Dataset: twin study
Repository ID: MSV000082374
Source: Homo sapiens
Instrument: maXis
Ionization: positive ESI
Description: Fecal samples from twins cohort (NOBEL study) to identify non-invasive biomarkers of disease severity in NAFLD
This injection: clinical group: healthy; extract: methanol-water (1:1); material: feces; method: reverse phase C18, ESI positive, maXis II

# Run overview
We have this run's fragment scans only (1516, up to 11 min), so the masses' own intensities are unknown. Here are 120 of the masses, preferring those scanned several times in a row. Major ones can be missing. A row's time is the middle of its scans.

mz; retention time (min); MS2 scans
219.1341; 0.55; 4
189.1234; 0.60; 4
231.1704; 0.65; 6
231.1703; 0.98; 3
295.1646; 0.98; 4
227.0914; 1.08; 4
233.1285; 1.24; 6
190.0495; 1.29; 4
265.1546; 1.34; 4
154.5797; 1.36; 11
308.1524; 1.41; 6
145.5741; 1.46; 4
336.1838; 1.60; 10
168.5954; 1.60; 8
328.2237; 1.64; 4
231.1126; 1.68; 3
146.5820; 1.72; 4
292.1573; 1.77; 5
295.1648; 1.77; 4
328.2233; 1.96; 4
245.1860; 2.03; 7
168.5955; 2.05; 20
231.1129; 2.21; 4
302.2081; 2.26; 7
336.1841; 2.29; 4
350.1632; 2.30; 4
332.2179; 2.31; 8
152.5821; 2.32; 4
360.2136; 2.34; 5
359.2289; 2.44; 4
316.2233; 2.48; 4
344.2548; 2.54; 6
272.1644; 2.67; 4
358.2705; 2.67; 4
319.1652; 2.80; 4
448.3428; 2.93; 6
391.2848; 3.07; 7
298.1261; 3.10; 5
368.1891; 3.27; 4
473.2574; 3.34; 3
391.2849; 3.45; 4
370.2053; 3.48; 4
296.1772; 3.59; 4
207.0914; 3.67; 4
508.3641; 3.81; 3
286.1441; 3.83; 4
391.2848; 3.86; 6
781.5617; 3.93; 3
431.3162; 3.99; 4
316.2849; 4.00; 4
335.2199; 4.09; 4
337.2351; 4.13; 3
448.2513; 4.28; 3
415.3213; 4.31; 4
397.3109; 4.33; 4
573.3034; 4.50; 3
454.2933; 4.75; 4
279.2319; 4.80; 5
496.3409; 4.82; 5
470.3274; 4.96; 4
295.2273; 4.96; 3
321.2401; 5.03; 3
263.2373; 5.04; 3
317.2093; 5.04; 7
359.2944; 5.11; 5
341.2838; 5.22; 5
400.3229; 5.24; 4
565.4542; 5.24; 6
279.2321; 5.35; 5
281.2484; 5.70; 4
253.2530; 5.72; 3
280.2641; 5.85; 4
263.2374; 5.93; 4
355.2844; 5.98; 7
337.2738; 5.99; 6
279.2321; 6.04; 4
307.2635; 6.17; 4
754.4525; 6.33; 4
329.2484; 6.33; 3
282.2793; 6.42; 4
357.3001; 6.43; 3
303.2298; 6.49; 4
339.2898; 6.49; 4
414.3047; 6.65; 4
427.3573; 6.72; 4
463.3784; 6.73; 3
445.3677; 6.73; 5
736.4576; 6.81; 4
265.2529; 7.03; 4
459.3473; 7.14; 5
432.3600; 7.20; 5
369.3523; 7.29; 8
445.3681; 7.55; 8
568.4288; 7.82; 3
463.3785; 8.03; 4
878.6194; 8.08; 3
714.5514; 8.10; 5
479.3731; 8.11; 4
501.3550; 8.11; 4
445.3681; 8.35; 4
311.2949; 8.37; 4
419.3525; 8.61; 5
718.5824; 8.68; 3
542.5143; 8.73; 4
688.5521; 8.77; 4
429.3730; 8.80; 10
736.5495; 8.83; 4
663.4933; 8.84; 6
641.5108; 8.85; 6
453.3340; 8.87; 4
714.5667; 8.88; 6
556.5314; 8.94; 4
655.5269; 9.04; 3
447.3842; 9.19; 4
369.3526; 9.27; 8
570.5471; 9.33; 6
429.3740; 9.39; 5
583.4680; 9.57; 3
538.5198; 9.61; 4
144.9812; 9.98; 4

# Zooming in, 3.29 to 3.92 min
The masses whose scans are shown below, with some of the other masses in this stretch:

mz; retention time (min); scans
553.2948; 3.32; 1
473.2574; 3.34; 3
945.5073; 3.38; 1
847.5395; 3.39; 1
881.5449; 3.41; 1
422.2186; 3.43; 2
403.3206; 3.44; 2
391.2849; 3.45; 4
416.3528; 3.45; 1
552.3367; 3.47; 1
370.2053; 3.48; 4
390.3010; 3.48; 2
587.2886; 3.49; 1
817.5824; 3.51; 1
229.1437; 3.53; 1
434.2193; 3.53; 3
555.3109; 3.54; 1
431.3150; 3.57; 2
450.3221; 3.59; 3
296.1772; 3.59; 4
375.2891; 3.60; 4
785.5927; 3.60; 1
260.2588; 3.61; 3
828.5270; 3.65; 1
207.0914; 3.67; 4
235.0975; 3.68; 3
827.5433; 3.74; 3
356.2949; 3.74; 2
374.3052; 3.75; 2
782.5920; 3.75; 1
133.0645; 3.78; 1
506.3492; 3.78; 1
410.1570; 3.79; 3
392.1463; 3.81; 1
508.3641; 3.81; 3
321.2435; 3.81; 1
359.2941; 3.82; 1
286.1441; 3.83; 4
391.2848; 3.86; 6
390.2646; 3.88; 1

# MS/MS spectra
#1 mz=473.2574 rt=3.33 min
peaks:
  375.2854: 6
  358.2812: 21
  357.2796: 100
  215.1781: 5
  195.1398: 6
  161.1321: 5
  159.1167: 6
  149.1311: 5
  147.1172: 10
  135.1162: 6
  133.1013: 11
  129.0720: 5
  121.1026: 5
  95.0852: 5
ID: Ursodeoxycholic acid 3-sulfate, CC(CCC(=O)O)C1CCC2C3C(O)CC4CC(OS(=O)(=O)O)CCC4(C)C3CCC12C or a close isomer (C24H40O7S, [M+H]+). (p = 0.93).
Peak assignments:
  357.2796 C21H41O2S+
  215.1781 C16H23+
  161.1321 C12H17+
  159.1167 C12H15+
  149.1311 C11H17+
  147.1172 C11H15+
  135.1162 C10H15+
  133.1013 C10H13+
  129.0720 C7H13S+
  95.0852 C7H11+
Possible structures for C24H40O7S [M+H]+ (probability):
  Ursodeoxycholic acid 3-sulfate, CC(CCC(=O)O)C1CCC2C3C(O)CC4CC(OS(=O)(=O)O)CCC4(C)C3CCC12C: 0.18
  Chenodeoxycholic acid sulfate, CC(CCC(=O)O)C1CCC2C3C(OS(=O)(=O)O)CC4CC(O)CCC4(C)C3CCC12C: 0.08
  deoxycholic acid 12-sulfate, CC(CCC(=O)O)C1CCC2C3CCC4CC(O)CCC4(C)C3CC(OS(=O)(=O)O)C12C: 0.04
  not listed: 0.70

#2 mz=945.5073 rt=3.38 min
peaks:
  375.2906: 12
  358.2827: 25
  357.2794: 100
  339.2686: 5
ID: Comes out with scan 1, and together they fit one molecule, C24H40O7S, as [M+H]+ there and [2M+H]+ here. So this ion is probably C48H81O14S2+.
Peak assignments:
  375.2906 C21H43O3S+
  357.2794 C21H41O2S+
Possible structures for C24H40O7S [2M+H]+ (probability):
  Ursodeoxycholic acid 3-sulfate, CC(CCC(=O)O)C1CCC2C3C(O)CC4CC(OS(=O)(=O)O)CCC4(C)C3CCC12C: 0.13
  CC(CCC(=O)O)C1CCC2C3CCC4CC(OS(=O)(=O)O)CCC4(C)C3CC(O)C12C: 0.12
  deoxycholic acid 12-sulfate, CC(CCC(=O)O)C1CCC2C3CCC4CC(O)CCC4(C)C3CC(OS(=O)(=O)O)C12C: 0.06
  Chenodeoxycholic acid sulfate, CC(CCC(=O)O)C1CCC2C3C(OS(=O)(=O)O)CC4CC(O)CCC4(C)C3CCC12C: 0.04
  not listed: 0.65

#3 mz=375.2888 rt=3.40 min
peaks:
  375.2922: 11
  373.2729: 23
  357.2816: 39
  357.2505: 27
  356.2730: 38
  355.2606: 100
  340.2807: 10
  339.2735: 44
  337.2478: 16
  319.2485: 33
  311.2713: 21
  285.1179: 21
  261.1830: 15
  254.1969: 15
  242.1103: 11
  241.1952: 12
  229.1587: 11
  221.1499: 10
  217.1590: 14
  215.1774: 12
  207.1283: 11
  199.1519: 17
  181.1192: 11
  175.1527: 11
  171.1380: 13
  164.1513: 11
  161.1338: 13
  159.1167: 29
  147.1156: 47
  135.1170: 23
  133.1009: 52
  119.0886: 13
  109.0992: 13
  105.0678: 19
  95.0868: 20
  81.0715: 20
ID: Ion formula C24H39O3+; adduct and structure open.

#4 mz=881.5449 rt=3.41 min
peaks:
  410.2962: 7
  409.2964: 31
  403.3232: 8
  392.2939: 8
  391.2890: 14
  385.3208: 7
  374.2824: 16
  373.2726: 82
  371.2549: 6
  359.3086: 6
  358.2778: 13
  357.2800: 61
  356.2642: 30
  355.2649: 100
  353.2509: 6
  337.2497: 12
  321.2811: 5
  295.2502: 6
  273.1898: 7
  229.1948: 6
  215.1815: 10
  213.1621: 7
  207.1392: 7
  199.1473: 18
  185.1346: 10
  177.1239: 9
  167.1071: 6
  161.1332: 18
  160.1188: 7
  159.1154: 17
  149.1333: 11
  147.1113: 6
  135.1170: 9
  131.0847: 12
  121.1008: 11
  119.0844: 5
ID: Fragments with one fitting formula: 135.1170 C10H15+, 131.0847 C10H11+, 121.1008 C9H13+.

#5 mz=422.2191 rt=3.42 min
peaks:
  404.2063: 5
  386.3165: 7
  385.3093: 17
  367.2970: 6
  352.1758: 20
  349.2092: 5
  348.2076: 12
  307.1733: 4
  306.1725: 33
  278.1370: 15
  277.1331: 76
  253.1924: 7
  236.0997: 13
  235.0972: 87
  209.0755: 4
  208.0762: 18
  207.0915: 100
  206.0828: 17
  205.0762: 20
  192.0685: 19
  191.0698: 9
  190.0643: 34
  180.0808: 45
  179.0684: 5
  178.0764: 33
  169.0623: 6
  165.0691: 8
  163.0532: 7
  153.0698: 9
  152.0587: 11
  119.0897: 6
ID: Tentatively CCCC(=O)N(Cc1ccc(-c2ccccc2-c2nn[nH]n2)cc1)C(C(=O)O)C(C)C (C23H27N5O3, [M+H]+). (p = 0.54).
Peak assignments:
  404.2063 C23H26N5O2+ (loss of H2O)
  352.1758 C19H22N5O2+ (loss of C4H6O)
  306.1725 C20H22N2O+•
  277.1331 C18H17N2O+
  235.0972 C14H11N4+
  207.0915 C14H11N2+
  206.0828 C14H10N2+•
  205.0762 C14H9N2+
  192.0685 C13H8N2+•
  190.0643 C14H8N+
  180.0808 C13H10N+
  178.0764 C14H10+•
  165.0691 C13H9+
  163.0532 C13H7+
  153.0698 C12H9+
Possible structures for C23H27N5O3 [M+H]+ (probability):
  CCCC(=O)N(Cc1ccc(-c2ccccc2-c2nn[nH]n2)cc1)C(C(=O)O)C(C)C: 0.54
  not listed: 0.46

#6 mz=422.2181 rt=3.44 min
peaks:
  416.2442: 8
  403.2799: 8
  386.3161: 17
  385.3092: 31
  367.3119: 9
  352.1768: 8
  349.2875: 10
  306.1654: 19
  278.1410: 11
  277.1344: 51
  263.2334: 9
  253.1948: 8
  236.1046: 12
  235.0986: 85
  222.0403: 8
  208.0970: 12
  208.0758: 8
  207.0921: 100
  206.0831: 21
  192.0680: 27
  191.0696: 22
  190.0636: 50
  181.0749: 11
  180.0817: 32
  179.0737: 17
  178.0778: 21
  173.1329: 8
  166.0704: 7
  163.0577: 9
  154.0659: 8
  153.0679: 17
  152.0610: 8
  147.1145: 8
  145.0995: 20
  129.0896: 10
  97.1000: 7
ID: Ion formula C23H28N5O3+; adduct and structure open.

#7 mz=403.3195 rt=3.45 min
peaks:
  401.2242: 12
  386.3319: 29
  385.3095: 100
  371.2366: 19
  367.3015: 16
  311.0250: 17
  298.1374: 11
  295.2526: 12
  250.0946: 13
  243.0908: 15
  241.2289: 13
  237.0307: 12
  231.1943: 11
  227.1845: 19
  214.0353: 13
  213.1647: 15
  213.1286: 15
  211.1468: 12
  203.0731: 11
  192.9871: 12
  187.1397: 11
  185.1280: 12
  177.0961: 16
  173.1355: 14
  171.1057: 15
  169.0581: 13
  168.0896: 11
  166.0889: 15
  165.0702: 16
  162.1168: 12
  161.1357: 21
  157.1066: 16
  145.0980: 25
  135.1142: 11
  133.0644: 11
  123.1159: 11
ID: Ion formula C26H43O3+; adduct and structure open. This scan alone may not settle the call. Much of the strong signal is not assigned to this ion.

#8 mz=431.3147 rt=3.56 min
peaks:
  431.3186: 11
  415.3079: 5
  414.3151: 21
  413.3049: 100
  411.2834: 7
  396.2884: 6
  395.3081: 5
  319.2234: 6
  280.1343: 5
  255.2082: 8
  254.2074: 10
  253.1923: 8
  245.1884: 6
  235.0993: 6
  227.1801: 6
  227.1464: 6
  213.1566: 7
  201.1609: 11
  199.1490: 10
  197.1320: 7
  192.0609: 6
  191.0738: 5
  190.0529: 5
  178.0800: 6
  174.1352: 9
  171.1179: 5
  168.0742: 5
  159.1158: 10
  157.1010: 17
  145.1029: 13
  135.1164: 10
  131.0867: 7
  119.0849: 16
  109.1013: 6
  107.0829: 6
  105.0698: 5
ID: Ion formula C27H43O4+; adduct and structure open. (p = 0.97).
Peak assignments:
  431.3186 C27H43O4+ (precursor)
  413.3049 C27H41O3+ (loss of H2O)
  245.1884 C17H25O+
  197.1320 C15H17+
  159.1158 C12H15+
  157.1010 C12H13+
  135.1164 C10H15+
  119.0849 C9H11+
  109.1013 C8H13+
  105.0698 C8H9+

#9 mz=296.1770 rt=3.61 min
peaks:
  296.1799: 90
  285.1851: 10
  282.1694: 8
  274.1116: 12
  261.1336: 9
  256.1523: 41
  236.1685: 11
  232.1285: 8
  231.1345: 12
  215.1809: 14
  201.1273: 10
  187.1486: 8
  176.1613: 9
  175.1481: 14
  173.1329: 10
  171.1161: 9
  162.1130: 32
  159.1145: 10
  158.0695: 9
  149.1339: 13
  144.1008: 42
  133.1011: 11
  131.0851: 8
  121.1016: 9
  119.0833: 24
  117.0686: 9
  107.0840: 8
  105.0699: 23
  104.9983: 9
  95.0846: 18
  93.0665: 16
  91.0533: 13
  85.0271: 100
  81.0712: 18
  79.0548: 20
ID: Fragments with one fitting formula: 171.1161 C13H15+, 133.1011 C10H13+, 131.0851 C10H11+, 105.0699 C8H9+, 95.0846 C7H11+, 91.0533 C7H7+.

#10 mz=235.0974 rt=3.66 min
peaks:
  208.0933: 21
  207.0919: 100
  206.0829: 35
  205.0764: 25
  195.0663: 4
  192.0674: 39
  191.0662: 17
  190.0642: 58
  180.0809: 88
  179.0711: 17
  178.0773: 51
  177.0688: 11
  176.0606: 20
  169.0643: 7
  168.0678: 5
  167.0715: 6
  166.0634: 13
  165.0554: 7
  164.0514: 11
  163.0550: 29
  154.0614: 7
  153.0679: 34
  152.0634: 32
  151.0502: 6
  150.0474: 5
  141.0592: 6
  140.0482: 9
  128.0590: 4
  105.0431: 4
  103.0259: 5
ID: Ion C14H11N4+, likely [M+H]+ of C14H10N4; structure open.

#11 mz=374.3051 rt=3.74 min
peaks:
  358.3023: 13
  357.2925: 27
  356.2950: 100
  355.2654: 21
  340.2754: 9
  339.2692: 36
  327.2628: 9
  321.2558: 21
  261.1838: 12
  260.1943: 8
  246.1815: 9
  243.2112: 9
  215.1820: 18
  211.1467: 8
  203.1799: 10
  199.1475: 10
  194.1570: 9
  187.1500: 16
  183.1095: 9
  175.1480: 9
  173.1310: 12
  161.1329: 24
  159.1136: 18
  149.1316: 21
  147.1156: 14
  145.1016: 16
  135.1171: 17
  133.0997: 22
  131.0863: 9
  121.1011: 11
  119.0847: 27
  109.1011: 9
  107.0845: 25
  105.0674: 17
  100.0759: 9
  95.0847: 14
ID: Ion formula C24H40NO2+; adduct and structure open. This scan alone may not settle the call.

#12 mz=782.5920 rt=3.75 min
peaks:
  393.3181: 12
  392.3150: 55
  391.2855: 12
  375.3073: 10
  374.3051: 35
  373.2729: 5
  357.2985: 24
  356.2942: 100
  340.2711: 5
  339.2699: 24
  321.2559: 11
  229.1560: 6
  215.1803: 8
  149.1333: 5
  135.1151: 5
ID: Ion formula C48H80NO7+; adduct and structure open. (p = 0.93). Class: Steroids and steroid derivatives.
Peak assignments:
  392.3150 C24H42NO3+
  391.2855 C27H37NO+•
  374.3051 C24H40NO2+
  373.2729 C24H37O3+
  356.2942 C24H38NO+
  321.2559 C24H33+

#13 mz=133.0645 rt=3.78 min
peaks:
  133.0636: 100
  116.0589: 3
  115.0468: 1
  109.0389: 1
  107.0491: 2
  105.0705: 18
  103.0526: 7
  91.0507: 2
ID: Ion formula C9H9O+; adduct and structure open. May be an in-source fragment.

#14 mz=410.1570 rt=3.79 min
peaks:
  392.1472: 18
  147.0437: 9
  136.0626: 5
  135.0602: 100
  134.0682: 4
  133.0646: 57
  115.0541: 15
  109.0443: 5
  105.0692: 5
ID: [M+H]+, C24H21F2NO3, C(CC1C(=O)N(c2ccc(F)cc2)C1c1ccc(O)cc1)C(O)c1ccc(F)cc1, Ezetimibe [level 2].
Peak assignments:
  109.0443 C7H6F+ fluorobenzyl
  105.0692 C8H9+

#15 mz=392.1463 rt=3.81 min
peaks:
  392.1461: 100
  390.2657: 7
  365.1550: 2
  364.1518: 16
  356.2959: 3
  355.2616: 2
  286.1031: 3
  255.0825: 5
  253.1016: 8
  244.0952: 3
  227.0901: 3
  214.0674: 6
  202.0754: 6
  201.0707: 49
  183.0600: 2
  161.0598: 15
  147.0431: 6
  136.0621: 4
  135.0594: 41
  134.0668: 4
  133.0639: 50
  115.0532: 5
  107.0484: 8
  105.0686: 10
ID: Comes out with scan 14, and the two masses fit one molecule, C24H21F2NO3, as [M+H]+ there and [M+H-H2O]+ here. So this ion is probably C24H20F2NO2+.
Peak assignments:
  392.1461 C24H20F2NO2+ (precursor)
  286.1031 C17H14F2NO+
  214.0674 C10H10F2NO2+
  161.0598 C10H9O2+
  147.0431 C9H7O2+
  135.0594 C9H8F+
  133.0639 C9H9O+
  115.0532 C9H7+
  107.0484 C7H7O+
  105.0686 C8H9+

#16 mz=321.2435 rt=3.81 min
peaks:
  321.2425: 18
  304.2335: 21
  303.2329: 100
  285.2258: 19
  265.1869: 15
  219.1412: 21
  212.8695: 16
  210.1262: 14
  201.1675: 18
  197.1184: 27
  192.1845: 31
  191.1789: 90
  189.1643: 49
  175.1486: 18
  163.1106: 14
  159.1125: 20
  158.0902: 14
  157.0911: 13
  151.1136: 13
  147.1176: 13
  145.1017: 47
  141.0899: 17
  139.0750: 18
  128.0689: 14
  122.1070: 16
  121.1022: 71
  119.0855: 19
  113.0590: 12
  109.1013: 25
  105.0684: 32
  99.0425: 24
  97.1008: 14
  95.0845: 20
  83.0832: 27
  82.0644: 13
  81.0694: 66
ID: Mass differences fit H2O to 303.2329. Fragments with one fitting formula: 119.0855 C9H11+, 113.0590 C6H9O2+, 109.1013 C8H13+, 97.1008 C7H13+, 82.0644 C5H8N+, 81.0694 C6H9+.

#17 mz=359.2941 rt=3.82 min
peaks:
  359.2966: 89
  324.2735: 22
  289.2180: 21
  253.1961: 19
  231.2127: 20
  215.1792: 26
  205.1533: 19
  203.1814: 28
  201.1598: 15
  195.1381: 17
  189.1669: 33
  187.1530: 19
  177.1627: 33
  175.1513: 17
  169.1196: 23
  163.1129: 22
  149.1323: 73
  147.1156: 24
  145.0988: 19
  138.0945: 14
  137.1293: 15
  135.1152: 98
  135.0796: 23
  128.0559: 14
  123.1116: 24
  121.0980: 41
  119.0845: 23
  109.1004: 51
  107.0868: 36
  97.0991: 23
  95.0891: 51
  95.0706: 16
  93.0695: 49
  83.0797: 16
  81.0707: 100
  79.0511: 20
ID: Fragments with one fitting formula: 149.1323 C11H17+, 119.0845 C9H11+, 109.1004 C8H13+, 93.0695 C7H9+.

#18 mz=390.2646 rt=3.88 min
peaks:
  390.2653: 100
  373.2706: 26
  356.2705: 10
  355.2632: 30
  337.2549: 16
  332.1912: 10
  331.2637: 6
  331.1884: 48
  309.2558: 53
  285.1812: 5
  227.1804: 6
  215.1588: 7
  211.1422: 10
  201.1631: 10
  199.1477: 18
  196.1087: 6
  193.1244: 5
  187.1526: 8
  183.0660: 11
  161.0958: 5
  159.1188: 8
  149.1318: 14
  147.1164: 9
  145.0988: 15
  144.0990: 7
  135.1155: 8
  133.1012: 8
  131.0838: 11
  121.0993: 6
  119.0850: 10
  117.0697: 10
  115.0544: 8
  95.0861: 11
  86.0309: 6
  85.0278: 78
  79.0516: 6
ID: Formula candidates: C23H36NO4+, score 0.59. Assuming C23H36NO4+: assigned ions: 331.1884 C20H27O4+, 201.1631 C15H21+, 199.1477 C15H19+, 161.0958 C11H13O+, 149.1318 C11H17+, 147.1164 C11H15+, 135.1155 C10H15+, 133.1012 C10H13+, 119.0850 C9H11+, 117.0697 C9H9+, 115.0544 C9H7+, 95.0861 C7H11+, 85.0278 C4H5O2+.

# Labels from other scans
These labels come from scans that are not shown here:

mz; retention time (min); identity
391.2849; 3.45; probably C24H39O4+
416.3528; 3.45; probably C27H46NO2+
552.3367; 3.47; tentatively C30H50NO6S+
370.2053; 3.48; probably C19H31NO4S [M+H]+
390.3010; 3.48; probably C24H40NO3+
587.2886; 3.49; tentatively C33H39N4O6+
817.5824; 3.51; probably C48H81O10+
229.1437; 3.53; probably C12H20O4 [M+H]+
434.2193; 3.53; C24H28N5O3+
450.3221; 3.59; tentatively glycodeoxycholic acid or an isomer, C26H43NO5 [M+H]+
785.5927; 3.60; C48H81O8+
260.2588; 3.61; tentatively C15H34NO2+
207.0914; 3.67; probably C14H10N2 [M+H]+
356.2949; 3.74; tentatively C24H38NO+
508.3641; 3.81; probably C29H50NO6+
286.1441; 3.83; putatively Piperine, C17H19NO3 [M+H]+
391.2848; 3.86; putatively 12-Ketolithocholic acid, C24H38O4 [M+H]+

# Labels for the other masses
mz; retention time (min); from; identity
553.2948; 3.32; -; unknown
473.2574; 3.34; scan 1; Ursodeoxycholic acid 3-sulfate or an isomer, C24H40O7S [M+H]+
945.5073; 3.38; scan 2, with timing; probably [2M+H]+ of the molecule that gives 473.2574 (Ursodeoxycholic acid 3-sulfate or an isomer)
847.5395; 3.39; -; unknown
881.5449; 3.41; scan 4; unknown
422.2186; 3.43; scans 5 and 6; tentatively CCCC(=O)N(Cc1ccc(-c2ccccc2-c2nn[nH]n2)cc1)C(C(=O)O)C(C)C, C23H27N5O3 [M+H]+
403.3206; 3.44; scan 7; probably C26H43O3+ (the spectrum may be mixed)
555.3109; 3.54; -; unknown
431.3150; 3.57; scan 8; C27H43O4+
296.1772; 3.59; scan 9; unknown
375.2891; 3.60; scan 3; probably C24H39O3+
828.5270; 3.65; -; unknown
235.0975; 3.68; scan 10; probably C14H10N4 [M+H]+
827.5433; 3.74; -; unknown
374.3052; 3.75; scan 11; probably C24H40NO2+
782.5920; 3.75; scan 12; C48H80NO7+
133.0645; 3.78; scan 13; probably C9H9O+
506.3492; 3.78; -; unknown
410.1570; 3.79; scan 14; putatively Ezetimibe, C24H21F2NO3 [M+H]+
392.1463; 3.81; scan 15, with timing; probably [M+H-H2O]+ of the molecule that gives 410.1570 (putatively Ezetimibe)
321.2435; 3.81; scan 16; unknown
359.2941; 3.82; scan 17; unknown
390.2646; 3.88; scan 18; unknown

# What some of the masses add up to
- At 3.34 min, 2 masses probably come from one molecule, Ursodeoxycholic acid 3-sulfate or an isomer (C24H40O7S): 473.2574 [M+H]+ and 945.5073 [2M+H]+.
- At 3.79 min, 2 masses probably come from one molecule, putatively Ezetimibe (C24H21F2NO3): 410.1570 [M+H]+ and 392.1463 [M+H-H2O]+.